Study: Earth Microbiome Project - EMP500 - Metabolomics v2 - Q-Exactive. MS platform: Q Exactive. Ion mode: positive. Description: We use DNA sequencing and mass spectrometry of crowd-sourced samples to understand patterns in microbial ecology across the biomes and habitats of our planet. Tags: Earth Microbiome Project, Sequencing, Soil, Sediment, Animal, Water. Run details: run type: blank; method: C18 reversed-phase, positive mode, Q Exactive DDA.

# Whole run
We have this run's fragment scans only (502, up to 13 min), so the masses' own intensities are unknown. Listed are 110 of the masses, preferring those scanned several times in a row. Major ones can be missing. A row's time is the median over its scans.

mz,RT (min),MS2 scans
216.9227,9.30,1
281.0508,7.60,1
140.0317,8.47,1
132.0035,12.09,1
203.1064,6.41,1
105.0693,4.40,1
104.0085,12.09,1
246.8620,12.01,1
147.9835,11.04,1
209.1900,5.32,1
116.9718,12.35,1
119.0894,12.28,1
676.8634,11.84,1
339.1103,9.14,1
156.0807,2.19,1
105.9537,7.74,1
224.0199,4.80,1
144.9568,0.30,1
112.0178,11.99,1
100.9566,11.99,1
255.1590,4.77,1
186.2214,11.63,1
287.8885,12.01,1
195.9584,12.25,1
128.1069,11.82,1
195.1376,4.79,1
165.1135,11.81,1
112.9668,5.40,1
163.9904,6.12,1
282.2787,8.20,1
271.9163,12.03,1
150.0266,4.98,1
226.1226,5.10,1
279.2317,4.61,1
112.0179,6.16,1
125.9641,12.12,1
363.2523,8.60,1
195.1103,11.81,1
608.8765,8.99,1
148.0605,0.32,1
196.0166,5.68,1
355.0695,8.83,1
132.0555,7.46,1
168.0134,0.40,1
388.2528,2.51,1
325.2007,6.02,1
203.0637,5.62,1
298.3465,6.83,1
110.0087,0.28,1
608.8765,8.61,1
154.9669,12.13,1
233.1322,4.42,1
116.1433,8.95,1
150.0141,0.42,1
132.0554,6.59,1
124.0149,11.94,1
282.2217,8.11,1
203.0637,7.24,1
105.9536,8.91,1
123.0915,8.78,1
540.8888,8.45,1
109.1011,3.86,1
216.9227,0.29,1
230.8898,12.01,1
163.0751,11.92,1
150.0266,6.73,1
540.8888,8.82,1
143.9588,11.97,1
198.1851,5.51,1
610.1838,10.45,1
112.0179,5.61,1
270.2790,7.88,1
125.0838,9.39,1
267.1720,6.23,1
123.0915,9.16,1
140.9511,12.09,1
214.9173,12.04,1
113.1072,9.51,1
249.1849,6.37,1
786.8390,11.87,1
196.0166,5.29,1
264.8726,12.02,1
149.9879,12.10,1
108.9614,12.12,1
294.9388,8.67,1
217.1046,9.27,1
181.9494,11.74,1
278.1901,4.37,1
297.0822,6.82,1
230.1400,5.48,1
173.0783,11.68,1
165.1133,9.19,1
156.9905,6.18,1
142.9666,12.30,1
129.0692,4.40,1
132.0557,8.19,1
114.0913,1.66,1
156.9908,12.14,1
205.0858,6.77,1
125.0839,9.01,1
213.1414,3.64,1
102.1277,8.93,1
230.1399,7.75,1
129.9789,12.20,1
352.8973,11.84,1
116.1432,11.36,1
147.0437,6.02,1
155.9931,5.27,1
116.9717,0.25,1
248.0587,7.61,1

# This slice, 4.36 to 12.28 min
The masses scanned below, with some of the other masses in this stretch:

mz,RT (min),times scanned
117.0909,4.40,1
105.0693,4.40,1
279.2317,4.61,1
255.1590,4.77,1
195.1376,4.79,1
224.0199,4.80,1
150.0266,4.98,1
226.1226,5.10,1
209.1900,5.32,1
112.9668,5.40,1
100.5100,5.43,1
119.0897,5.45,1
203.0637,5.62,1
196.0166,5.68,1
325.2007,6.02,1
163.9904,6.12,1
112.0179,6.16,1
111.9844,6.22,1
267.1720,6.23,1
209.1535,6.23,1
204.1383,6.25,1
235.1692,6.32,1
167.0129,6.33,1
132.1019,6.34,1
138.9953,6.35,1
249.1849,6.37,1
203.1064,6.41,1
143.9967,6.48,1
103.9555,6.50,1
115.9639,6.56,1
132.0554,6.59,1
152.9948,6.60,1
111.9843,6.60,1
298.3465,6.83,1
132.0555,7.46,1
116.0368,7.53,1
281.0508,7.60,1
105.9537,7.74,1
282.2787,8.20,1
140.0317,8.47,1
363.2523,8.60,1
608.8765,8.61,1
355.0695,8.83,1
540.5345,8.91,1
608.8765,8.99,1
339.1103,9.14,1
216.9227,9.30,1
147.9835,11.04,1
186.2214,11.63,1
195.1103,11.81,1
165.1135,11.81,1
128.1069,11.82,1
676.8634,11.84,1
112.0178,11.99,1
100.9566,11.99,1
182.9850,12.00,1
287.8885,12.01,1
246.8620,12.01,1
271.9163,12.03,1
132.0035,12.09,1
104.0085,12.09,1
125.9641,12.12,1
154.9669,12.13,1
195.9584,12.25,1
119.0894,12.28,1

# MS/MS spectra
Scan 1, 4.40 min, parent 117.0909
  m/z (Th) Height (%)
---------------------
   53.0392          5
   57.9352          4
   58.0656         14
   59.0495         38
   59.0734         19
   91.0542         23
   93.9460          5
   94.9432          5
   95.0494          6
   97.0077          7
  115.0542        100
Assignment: Composition C6H13O2+; not identified further. A better scan would help confirm this.

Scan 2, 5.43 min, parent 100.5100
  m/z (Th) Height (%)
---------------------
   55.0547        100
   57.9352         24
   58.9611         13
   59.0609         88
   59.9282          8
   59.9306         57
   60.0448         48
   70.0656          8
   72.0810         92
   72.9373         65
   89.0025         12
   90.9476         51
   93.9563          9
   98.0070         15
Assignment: Unassigned.

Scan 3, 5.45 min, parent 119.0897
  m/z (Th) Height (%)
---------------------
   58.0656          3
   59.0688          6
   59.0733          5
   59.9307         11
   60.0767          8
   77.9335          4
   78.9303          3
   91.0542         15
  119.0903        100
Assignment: Neutral losses: C2H4O2 to 59.0688.

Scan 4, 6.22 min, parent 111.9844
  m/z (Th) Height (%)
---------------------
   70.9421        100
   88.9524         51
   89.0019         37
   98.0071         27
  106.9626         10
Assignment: Reads as inorganic or metal-containing ion.

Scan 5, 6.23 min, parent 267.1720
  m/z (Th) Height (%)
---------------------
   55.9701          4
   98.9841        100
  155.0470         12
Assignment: [M+H]+ of C12H27O4P; a weak lead is Tributyl phosphate, CCCCOP(=O)(OCCCC)OCCCC or something close to it.
Peak formulas, by exact mass: m/z 155.0470 C4H12O4P+; m/z 98.9841 H4O4P+
Candidates for C12H27O4P [M+H]+, with the chance of each: Tributyl phosphate, CCCCOP(=O)(OCCCC)OCCCC, p=48%; Triisobutyl phosphate, CC(C)COP(=O)(OCC(C)C)OCC(C)C, p=15%; other, p=37%

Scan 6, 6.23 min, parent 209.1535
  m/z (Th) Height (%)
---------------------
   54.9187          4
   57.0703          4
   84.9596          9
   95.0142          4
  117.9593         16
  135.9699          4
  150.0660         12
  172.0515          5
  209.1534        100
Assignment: Composition C13H21O2+; not identified further. A better scan would help confirm this.

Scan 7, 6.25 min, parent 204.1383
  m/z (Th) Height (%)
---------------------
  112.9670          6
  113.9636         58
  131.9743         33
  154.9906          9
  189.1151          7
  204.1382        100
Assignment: Tentative composition C13H18NO+. This ion alone may not settle the call.

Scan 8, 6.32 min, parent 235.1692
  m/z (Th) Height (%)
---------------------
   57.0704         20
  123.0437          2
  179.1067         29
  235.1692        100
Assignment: [M+H]+ of C15H22O2, probably 3,5-Ditert-butyl-4-hydroxybenzaldehyde, CC(C)(C)c1cc(C=O)cc(C(C)(C)C)c1O.
Peak formulas, by exact mass: m/z 235.1692 C15H23O2+ (precursor); m/z 179.1067 C11H15O2+ (C4H8 lost); m/z 123.0437 C7H7O2+; m/z 57.0704 C4H9+
Candidates for C15H22O2 [M+H]+, with the chance of each: 3,5-Ditert-butyl-4-hydroxybenzaldehyde, CC(C)(C)c1cc(C=O)cc(C(C)(C)C)c1O, p=88%; 3,5-Di-tert-butylsalicylaldehyde, CC(C)(C)c1cc(C=O)c(O)c(C(C)(C)C)c1, p=6%; other, p=6%

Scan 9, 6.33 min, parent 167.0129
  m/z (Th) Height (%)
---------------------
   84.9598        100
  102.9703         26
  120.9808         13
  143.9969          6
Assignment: Reads as inorganic or metal-containing ion.

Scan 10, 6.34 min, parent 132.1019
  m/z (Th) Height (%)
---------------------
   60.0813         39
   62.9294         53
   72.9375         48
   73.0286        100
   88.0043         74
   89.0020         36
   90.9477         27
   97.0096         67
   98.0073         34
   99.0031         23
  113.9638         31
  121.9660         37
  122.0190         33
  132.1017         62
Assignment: Composition C6H14NO2+; not identified further. Much of the strong signal is not assigned to this ion.

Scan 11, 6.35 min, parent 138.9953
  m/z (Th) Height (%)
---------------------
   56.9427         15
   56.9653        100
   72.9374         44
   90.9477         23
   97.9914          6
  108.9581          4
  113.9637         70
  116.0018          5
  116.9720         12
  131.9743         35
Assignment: Reads as inorganic or metal-containing ion.

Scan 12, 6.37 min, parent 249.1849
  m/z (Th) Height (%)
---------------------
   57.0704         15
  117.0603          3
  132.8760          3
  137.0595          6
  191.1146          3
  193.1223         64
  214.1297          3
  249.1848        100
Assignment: [M+H]+ of C16H24O2, probably 3',5'-Bis(tert-butyl)-4'-hydroxyacetophenone, CC(=O)c1cc(C(C)(C)C)c(O)c(C(C)(C)C)c1.
Peak formulas, by exact mass: m/z 249.1848 C16H25O2+ (precursor); m/z 193.1223 C12H17O2+ (C4H8 lost); m/z 137.0595 C8H9O2+; m/z 57.0704 C4H9+
Candidates for C16H24O2 [M+H]+, with the chance of each: 3',5'-Bis(tert-butyl)-4'-hydroxyacetophenone, CC(=O)c1cc(C(C)(C)C)c(O)c(C(C)(C)C)c1, p=76%; 1-(3,5-ditert-butyl-2-hydroxyphenyl)ethanone, CC(=O)c1cc(C(C)(C)C)cc(C(C)(C)C)c1O, p=3%; 7-tert-butyl-2,2,8-trimethyl-3,4-dihydrochromen-6-ol, Cc1c2c(cc(O)c1C(C)(C)C)CCC(C)(C)O2, p=3%; other, p=18%

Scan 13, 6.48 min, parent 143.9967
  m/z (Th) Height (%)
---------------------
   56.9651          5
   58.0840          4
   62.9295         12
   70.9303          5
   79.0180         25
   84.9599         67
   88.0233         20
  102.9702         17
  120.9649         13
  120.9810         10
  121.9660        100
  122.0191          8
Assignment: Reads as inorganic or metal-containing ion.

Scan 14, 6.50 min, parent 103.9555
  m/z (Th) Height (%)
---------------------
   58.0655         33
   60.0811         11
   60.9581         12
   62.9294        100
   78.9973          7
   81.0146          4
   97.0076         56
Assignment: Unknown.

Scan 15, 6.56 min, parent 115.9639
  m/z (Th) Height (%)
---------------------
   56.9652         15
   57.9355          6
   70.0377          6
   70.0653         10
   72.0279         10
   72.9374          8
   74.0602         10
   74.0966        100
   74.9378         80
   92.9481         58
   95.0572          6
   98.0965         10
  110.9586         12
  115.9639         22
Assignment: Reads as inorganic or metal-containing ion.

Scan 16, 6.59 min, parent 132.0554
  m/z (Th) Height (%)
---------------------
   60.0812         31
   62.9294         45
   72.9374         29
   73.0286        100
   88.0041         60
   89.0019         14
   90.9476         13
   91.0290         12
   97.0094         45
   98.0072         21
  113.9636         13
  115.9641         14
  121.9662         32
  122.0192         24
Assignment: No confident match or formula.

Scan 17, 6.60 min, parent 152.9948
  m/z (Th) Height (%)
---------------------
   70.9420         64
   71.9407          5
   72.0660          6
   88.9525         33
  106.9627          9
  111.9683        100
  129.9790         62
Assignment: Reads as inorganic or metal-containing ion.

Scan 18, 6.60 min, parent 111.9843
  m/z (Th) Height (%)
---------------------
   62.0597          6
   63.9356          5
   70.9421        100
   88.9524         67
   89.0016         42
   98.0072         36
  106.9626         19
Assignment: Reads as inorganic or metal-containing ion.

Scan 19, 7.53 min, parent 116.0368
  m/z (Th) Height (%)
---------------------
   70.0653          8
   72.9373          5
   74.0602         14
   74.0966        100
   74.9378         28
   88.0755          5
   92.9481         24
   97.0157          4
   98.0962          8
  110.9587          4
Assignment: Unknown.

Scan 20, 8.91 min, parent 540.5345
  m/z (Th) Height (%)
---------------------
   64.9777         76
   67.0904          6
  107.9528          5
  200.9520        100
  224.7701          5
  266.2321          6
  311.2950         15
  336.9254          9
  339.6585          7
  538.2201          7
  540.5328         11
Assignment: Reads as inorganic or metal-containing ion.

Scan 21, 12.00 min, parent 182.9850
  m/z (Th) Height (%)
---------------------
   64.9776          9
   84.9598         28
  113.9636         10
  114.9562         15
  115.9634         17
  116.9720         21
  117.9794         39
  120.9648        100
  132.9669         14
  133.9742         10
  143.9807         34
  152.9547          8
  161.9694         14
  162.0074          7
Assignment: Reads as inorganic or metal-containing ion.

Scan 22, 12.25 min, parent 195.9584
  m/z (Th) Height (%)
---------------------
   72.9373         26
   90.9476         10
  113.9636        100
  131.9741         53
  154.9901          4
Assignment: Reads as inorganic or metal-containing ion.

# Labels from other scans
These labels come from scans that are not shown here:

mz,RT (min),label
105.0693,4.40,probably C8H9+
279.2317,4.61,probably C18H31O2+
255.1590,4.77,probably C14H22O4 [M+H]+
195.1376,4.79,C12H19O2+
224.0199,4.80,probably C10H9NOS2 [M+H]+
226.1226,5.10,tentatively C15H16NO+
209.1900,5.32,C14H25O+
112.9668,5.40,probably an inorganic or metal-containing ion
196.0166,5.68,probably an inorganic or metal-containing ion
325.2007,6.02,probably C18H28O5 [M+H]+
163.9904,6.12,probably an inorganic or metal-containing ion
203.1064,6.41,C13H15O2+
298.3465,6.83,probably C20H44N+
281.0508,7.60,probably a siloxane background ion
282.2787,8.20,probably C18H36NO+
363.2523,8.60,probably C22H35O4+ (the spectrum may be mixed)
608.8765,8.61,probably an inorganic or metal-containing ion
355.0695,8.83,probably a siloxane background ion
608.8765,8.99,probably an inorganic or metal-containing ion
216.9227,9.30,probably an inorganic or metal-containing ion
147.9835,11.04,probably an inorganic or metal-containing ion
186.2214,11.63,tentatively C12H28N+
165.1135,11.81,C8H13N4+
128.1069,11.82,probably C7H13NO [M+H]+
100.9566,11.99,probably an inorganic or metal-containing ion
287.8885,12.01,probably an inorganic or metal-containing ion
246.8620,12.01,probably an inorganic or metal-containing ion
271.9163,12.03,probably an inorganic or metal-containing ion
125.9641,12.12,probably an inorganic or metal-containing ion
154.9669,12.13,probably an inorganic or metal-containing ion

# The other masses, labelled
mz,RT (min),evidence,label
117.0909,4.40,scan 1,probably C6H13O2+
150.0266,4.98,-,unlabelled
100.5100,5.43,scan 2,unlabelled
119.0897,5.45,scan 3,unlabelled
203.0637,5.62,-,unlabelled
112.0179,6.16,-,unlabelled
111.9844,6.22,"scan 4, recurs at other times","probably an inorganic or metal-containing ion (perhaps background, or a peak's tail)"
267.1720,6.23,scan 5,"tentatively Tributyl phosphate or an isomer, C12H27O4P [M+H]+, usually a lab contaminant"
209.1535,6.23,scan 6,probably C13H21O2+
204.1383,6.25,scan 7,tentatively C13H18NO+
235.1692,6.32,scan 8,"likely 3,5-Ditert-butyl-4-hydroxybenzaldehyde, C15H22O2 [M+H]+, usually a lab contaminant"
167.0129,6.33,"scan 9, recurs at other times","probably an inorganic or metal-containing ion (perhaps background, or a peak's tail)"
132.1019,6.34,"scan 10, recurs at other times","probably C6H14NO2+ (the spectrum may be mixed) (perhaps background, or a peak's tail)"
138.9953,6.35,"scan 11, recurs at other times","probably an inorganic or metal-containing ion (perhaps background, or a peak's tail)"
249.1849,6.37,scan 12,"likely 3',5'-Bis(tert-butyl)-4'-hydroxyacetophenone, C16H24O2 [M+H]+, usually a lab contaminant"
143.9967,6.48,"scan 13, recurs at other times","probably an inorganic or metal-containing ion (perhaps background, or a peak's tail)"
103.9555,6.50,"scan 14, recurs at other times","unlabelled (perhaps background, or a peak's tail)"
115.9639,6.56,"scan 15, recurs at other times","probably an inorganic or metal-containing ion (perhaps background, or a peak's tail)"
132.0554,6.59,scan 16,unlabelled
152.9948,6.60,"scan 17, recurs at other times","probably an inorganic or metal-containing ion (perhaps background, or a peak's tail)"
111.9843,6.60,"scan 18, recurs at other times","probably an inorganic or metal-containing ion (perhaps background, or a peak's tail)"
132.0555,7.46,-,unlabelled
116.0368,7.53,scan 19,unlabelled
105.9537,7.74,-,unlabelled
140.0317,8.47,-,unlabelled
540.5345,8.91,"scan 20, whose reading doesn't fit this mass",unlabelled
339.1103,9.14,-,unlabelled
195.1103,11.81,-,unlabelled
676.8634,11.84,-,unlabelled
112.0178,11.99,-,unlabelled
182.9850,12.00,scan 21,probably an inorganic or metal-containing ion
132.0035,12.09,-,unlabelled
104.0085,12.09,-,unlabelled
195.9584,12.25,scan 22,probably an inorganic or metal-containing ion
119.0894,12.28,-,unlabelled